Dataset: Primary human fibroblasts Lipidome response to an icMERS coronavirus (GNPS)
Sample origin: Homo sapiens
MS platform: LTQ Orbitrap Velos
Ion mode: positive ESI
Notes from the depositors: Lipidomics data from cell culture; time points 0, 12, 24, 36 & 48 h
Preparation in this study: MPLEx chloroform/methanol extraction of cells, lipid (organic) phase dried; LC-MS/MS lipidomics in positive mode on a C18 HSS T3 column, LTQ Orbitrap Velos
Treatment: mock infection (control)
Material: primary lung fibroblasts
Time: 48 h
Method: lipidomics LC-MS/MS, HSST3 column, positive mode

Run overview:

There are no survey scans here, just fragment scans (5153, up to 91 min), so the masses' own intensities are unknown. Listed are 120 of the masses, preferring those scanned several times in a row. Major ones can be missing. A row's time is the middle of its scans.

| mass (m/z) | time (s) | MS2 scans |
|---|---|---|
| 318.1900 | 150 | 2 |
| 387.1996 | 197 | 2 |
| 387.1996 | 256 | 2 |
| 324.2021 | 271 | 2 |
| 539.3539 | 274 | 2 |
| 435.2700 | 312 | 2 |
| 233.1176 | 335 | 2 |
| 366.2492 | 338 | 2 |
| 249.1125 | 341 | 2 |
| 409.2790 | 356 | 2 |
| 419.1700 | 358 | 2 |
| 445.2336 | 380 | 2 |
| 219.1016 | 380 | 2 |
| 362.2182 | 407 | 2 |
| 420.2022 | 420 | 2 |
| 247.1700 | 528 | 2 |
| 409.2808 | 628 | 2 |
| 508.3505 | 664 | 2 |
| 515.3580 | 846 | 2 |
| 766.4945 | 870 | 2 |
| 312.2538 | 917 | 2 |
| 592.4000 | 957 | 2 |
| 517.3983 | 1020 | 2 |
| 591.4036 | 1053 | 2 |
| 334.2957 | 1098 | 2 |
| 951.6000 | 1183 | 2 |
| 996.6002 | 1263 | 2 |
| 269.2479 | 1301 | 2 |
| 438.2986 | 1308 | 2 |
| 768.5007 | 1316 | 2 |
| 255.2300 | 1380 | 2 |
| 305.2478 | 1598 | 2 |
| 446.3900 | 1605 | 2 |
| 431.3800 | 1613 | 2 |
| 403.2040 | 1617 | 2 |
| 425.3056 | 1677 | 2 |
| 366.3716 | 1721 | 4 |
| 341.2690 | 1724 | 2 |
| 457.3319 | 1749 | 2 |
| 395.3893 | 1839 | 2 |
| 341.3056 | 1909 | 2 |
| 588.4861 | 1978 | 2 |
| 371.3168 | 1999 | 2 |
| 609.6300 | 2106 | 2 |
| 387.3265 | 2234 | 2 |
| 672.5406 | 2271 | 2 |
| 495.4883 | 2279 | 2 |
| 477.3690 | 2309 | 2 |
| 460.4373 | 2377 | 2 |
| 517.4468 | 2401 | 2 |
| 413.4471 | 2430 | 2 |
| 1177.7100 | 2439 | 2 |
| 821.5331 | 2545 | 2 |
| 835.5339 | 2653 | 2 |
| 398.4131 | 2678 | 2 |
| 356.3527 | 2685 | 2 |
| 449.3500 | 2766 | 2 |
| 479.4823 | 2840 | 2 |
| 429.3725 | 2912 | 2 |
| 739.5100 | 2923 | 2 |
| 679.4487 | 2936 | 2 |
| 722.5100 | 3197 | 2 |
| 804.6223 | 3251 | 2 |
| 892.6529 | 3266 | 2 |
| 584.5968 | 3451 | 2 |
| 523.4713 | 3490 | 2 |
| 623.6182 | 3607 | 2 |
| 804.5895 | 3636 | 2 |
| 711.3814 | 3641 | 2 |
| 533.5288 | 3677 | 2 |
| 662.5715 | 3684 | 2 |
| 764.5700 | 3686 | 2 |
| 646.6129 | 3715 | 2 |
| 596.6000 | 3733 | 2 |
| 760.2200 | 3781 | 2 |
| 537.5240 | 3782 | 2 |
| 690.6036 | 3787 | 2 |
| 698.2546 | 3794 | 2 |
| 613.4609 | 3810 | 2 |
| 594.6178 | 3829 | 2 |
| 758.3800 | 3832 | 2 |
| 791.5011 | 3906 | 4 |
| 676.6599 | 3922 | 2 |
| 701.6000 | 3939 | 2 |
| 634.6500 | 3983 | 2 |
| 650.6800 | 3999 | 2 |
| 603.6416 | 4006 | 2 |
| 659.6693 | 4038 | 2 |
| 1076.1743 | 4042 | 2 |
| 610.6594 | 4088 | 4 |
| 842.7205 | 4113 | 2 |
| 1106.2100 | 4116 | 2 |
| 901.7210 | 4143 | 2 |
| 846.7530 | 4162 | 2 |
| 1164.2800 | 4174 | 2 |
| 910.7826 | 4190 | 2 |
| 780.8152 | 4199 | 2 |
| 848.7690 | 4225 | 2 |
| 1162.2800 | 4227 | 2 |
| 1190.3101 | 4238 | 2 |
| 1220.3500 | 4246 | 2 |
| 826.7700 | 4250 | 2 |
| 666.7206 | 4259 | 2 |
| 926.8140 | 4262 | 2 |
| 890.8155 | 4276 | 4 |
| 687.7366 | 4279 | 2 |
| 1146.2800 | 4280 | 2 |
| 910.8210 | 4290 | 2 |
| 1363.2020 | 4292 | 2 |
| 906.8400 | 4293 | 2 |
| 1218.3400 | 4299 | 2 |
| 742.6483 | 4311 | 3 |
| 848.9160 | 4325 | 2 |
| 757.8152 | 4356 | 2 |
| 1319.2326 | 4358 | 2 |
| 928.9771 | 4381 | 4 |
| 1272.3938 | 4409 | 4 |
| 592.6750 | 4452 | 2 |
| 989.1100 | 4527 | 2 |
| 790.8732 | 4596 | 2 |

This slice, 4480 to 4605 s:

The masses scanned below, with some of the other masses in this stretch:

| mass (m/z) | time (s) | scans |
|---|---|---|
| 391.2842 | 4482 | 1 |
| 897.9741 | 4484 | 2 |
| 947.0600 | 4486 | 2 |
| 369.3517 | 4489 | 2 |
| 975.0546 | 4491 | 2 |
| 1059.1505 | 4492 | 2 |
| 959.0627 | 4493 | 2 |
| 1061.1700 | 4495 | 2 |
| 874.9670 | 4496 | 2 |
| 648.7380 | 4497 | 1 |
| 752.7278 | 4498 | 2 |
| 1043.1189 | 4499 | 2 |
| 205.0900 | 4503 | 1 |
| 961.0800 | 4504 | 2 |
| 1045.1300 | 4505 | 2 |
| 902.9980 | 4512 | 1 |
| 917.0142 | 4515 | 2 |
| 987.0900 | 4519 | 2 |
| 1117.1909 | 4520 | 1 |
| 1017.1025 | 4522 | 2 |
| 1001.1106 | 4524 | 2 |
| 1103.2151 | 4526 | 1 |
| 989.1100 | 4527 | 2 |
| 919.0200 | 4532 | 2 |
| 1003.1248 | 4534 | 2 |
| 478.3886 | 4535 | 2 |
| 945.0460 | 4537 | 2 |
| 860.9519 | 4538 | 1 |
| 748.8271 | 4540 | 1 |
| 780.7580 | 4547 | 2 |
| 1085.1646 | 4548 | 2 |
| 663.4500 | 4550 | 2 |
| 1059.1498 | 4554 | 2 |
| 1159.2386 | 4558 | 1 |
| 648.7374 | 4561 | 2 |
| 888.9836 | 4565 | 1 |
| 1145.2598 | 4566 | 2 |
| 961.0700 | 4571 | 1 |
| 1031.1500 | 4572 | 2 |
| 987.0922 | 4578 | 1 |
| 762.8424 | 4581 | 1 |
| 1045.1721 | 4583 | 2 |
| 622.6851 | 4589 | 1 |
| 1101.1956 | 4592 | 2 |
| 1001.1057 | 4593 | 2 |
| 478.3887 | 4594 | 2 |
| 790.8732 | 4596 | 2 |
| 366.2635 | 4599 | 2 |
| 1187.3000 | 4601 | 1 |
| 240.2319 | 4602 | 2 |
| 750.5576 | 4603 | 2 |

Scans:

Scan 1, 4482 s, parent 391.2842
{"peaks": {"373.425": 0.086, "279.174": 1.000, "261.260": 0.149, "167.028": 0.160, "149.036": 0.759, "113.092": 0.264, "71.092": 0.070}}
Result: Ion formula probably C24H39O4+. Some main peaks are unassigned, so the spectrum may be mixed.

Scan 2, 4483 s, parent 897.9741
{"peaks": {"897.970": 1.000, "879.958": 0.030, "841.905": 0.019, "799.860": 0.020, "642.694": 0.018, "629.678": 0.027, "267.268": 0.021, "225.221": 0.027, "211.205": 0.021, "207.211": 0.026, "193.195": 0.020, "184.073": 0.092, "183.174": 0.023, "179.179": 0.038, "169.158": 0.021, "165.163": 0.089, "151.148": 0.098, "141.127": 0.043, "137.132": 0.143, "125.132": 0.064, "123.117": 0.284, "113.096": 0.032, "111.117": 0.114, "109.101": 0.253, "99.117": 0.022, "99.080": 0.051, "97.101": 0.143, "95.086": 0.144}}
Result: By mass alone: 165.163 C12H21+, 151.148 C11H19+, 137.132 C10H17+, 125.132 C9H17+, 123.117 C9H15+, 111.117 C8H15+, 109.101 C8H13+, 99.117 C7H15+, 97.101 C7H13+, 95.086 C7H11+.

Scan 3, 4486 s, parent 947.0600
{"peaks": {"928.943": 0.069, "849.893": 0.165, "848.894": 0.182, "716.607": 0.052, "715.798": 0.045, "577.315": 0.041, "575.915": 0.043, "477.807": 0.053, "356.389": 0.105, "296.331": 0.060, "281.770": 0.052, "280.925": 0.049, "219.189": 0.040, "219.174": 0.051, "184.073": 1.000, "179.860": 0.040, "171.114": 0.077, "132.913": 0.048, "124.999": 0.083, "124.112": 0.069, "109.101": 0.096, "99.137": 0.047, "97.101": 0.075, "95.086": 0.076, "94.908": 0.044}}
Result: By mass alone: 124.112 C8H14N+, 109.101 C8H13+, 97.101 C7H13+, 95.086 C7H11+.

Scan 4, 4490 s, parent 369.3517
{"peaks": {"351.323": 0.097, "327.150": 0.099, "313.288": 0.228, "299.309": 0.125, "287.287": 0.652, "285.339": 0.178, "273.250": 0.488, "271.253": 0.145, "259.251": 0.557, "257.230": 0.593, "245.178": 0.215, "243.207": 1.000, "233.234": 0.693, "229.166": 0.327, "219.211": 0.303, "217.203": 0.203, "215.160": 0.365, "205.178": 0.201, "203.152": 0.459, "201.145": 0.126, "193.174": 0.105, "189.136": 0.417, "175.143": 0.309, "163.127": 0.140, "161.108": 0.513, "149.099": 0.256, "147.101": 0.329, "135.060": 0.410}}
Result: Composition C27H45+; not identified further. This scan alone may not settle the call. Some main peaks are unassigned, so the spectrum may be mixed.

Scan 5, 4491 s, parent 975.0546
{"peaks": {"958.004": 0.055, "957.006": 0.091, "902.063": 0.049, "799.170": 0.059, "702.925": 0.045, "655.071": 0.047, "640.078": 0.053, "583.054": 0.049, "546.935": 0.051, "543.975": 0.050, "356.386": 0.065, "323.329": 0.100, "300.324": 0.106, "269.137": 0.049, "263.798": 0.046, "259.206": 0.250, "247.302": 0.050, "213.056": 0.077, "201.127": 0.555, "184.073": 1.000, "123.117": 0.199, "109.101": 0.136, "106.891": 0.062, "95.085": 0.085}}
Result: By mass alone: 123.117 C9H15+, 109.101 C8H13+, 95.085 C7H11+.

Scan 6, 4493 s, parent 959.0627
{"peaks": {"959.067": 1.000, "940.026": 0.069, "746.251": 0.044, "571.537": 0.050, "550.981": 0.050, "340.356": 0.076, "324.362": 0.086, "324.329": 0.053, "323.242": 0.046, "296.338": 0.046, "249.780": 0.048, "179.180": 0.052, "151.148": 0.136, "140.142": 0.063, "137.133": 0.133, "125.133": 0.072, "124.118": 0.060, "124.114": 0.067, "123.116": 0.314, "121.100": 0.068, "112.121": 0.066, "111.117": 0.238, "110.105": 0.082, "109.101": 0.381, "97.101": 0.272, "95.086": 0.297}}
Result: By mass alone: 151.148 C11H19+, 140.142 C9H18N+, 137.133 C10H17+, 125.133 C9H17+, 123.116 C9H15+, 111.117 C8H15+, 109.101 C8H13+, 97.101 C7H13+, 95.086 C7H11+.

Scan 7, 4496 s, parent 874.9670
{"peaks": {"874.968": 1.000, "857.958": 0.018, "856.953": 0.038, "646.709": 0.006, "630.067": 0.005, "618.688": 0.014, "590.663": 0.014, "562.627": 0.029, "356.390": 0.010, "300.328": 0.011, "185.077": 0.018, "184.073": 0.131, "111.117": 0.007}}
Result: Precursor loses H2O to 856.953. By mass alone: 111.117 C8H15+.

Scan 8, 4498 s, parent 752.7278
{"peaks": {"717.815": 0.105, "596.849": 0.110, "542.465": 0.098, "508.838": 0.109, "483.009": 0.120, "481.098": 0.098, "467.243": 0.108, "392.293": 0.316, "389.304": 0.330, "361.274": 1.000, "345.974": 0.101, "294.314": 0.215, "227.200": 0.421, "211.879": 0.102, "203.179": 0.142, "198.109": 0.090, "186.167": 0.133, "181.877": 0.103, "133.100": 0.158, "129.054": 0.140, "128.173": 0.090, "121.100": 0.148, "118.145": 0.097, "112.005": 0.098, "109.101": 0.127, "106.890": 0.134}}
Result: Ion formula probably C51H94NO2+.

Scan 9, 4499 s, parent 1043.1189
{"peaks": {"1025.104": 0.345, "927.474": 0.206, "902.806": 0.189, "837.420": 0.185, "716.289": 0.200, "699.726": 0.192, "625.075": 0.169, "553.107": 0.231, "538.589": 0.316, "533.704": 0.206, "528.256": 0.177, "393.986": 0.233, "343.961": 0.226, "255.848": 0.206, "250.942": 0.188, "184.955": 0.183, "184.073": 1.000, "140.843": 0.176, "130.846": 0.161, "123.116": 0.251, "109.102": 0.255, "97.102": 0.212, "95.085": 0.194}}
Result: Precursor loses H2O to 1025.104. By mass alone: 109.102 C8H13+, 97.102 C7H13+, 95.085 C7H11+.

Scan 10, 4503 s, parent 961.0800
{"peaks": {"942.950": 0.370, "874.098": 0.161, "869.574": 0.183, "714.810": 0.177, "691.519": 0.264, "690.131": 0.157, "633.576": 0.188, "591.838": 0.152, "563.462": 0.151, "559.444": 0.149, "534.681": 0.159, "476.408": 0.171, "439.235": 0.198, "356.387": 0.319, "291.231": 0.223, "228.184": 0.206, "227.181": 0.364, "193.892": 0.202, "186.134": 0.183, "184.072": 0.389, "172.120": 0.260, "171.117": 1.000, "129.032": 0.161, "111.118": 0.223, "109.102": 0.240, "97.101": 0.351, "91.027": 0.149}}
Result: By mass alone: 171.117 C13H15+, 111.118 C8H15+, 109.102 C8H13+, 97.101 C7H13+.

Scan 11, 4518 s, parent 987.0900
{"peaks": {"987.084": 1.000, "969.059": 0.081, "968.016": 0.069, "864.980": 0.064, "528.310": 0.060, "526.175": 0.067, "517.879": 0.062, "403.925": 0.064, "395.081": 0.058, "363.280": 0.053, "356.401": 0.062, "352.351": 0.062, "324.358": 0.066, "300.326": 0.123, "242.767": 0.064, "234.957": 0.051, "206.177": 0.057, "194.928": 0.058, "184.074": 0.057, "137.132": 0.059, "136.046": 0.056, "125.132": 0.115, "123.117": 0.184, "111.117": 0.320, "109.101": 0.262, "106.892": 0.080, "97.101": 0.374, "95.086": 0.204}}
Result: By mass alone: 125.132 C9H17+, 123.117 C9H15+, 111.117 C8H15+, 109.101 C8H13+, 97.101 C7H13+, 95.086 C7H11+.

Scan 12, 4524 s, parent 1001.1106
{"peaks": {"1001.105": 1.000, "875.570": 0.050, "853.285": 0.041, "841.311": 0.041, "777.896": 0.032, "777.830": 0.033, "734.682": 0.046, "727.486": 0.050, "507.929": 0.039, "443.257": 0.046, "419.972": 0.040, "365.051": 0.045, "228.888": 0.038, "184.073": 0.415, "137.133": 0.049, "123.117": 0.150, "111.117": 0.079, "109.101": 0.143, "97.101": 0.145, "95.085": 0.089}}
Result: By mass alone: 137.133 C10H17+, 123.117 C9H15+, 111.117 C8H15+, 109.101 C8H13+, 97.101 C7H13+, 95.085 C7H11+.

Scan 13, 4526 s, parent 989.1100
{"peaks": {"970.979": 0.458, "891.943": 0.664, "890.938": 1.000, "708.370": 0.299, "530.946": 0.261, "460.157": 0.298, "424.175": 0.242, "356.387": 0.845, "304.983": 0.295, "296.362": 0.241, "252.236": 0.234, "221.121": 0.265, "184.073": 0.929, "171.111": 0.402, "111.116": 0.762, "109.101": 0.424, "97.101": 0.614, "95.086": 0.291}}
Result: By mass alone: 111.116 C8H15+, 109.101 C8H13+, 97.101 C7H13+, 95.086 C7H11+.

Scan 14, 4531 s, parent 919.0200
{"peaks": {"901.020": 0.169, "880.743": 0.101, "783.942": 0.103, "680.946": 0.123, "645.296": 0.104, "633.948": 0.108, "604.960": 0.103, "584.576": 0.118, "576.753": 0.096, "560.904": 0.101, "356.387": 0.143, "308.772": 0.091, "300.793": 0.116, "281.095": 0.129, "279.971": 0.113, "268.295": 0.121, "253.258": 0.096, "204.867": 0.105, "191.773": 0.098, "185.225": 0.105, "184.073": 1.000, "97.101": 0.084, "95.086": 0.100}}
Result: By mass alone: 97.101 C7H13+, 95.086 C7H11+.

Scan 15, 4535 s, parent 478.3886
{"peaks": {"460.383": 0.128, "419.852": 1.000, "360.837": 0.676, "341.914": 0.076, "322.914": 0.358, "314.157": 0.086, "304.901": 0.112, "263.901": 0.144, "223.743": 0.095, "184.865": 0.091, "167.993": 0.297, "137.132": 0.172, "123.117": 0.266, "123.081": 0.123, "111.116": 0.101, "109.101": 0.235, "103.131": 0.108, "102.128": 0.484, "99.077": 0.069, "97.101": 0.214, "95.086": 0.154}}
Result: By mass alone: 123.117 C9H15+, 111.116 C8H15+, 109.101 C8H13+, 102.128 C6H16N+, 97.101 C7H13+, 95.086 C7H11+.

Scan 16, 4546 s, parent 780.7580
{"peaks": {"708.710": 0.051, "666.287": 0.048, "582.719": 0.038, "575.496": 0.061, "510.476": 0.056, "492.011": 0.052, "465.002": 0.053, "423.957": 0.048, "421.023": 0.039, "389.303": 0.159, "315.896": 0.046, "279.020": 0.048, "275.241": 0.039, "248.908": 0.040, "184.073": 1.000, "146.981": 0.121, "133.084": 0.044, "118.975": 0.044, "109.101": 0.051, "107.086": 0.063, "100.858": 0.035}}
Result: By mass alone: 109.101 C8H13+, 107.086 C8H11+.

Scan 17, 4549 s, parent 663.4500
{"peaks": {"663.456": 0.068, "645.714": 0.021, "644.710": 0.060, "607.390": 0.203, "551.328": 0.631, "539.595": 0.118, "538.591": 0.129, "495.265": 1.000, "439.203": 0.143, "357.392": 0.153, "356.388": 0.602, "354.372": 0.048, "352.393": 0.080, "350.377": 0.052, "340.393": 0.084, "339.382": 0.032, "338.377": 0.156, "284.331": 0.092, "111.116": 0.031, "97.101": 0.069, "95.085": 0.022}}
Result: Likely Tris(2,4-di-tert-butylphenyl)phosphate, CC(C)(C)c1ccc(OP(=O)(Oc2ccc(C(C)(C)C)cc2C(C)(C)C)Oc2ccc(C(C)(C)C)cc2C(C)(C)C)c(C(C)(C)C)c1 (C42H63O4P, [M+H]+). This scan alone may not settle the call. Confidence 0.73.
Ranked candidates for C42H63O4P [M+H]+:
Tris(2,4-di-tert-butylphenyl)phosphate, CC(C)(C)c1ccc(OP(=O)(Oc2ccc(C(C)(C)C)cc2C(C)(C)C)Oc2ccc(C(C)(C)C)cc2C(C)(C)C)c(C(C)(C)C)c1 73%
tris(3,5-ditert-butylphenyl) phosphate, CC(C)(C)c1cc(OP(=O)(Oc2cc(C(C)(C)C)cc(C(C)(C)C)c2)Oc2cc(C(C)(C)C)cc(C(C)(C)C)c2)cc(C(C)(C)C)c1 4%
none of these 23%
Fragment ions:
97.101 = C7H13+
439.203 = C26H32O4P+
495.265 = C30H40O4P+
551.328 = C34H48O4P+
607.390 = C38H56O4P+
663.456 = C42H64O4P+ precursor

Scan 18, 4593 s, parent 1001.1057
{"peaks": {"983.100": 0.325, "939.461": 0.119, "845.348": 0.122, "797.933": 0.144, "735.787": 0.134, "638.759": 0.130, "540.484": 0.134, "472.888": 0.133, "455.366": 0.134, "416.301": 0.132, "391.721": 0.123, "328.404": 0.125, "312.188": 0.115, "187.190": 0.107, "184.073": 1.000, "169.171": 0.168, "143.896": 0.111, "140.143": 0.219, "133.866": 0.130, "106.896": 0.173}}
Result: Precursor loses H2O to 983.100. By mass alone: 140.143 C9H18N+.

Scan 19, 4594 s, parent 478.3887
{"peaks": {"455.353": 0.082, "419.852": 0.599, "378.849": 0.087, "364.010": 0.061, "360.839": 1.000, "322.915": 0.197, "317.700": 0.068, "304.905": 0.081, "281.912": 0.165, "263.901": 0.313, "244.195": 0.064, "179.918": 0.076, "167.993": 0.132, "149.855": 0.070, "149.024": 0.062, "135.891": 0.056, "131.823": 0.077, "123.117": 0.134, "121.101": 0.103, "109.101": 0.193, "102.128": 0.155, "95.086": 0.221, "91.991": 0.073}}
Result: Ion formula probably C29H52NO4+. Another ion of the same compound would help confirm this.

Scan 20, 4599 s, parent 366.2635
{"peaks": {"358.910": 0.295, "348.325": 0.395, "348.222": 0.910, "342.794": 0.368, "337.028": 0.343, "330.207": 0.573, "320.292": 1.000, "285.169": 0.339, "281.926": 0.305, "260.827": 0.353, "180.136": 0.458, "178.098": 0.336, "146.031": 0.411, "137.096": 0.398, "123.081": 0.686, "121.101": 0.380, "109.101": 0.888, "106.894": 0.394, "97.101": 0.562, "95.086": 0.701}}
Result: Ion formula probably C21H36NO4+.

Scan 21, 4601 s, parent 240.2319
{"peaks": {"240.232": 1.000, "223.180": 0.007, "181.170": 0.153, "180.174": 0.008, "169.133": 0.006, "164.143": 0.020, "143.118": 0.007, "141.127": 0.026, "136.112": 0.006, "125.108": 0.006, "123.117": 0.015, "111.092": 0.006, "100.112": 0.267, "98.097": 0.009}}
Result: Ion formula probably C15H30NO+. Confidence 0.64.
Fragment ions:
100.112 = C6H14N+
123.117 = C9H15+
141.127 = C9H17O+
240.232 = C15H30NO+ precursor

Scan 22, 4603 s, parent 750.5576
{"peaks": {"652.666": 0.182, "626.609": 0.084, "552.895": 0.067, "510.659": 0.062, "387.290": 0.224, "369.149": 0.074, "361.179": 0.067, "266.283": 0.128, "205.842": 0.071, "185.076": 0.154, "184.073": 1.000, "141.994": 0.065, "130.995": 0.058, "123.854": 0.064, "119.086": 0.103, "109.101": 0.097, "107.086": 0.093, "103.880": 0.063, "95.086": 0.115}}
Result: By mass alone: 119.086 C9H11+, 109.101 C8H13+, 107.086 C8H11+, 95.086 C7H11+.

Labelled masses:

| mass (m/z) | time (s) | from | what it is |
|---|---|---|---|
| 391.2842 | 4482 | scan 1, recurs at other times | tentatively C24H39O4+ (the spectrum may be mixed) (perhaps background, or a peak's tail) |
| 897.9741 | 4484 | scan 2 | unassigned |
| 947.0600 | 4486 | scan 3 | unassigned |
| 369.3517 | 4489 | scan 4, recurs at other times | probably C27H45+ (the spectrum may be mixed) (perhaps background, or a peak's tail) |
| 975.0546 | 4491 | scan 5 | unassigned |
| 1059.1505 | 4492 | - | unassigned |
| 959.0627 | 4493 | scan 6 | unassigned |
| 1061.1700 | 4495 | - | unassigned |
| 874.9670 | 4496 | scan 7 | unassigned |
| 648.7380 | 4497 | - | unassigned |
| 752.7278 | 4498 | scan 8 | tentatively C51H94NO2+ |
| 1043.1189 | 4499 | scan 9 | unassigned |
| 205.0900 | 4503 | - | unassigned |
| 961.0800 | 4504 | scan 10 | unassigned |
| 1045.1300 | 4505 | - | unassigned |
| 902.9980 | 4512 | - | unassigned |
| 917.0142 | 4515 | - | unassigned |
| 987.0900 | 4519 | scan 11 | unassigned |
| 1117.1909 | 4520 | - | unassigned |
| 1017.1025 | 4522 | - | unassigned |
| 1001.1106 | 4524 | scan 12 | unassigned |
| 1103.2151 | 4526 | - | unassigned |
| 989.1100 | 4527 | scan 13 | unassigned |
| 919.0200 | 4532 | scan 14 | unassigned |
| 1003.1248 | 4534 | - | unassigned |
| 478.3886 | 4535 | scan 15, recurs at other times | unassigned (perhaps background, or a peak's tail) |
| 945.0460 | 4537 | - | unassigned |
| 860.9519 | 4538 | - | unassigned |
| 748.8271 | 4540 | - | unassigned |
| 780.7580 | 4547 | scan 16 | unassigned |
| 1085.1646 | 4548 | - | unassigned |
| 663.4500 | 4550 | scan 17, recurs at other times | likely Tris(2,4-di-tert-butylphenyl)phosphate, C42H63O4P [M+H]+, usually a lab contaminant (perhaps background, or a peak's tail) |
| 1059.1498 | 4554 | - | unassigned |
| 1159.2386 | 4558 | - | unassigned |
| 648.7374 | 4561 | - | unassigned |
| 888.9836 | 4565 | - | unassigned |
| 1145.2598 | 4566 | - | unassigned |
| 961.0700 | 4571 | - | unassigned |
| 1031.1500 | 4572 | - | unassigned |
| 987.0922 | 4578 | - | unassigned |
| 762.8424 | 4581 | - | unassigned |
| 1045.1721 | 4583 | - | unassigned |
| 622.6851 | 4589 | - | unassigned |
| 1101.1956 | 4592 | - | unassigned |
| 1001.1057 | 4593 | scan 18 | unassigned |
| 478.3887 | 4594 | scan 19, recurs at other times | tentatively C29H52NO4+ (perhaps background, or a peak's tail) |
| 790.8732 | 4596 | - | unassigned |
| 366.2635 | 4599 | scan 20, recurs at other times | tentatively C21H36NO4+ (perhaps background, or a peak's tail) |
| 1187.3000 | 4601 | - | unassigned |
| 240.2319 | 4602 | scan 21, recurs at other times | tentatively C15H30NO+ (perhaps background, or a peak's tail) |
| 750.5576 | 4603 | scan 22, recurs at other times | unassigned (perhaps background, or a peak's tail) |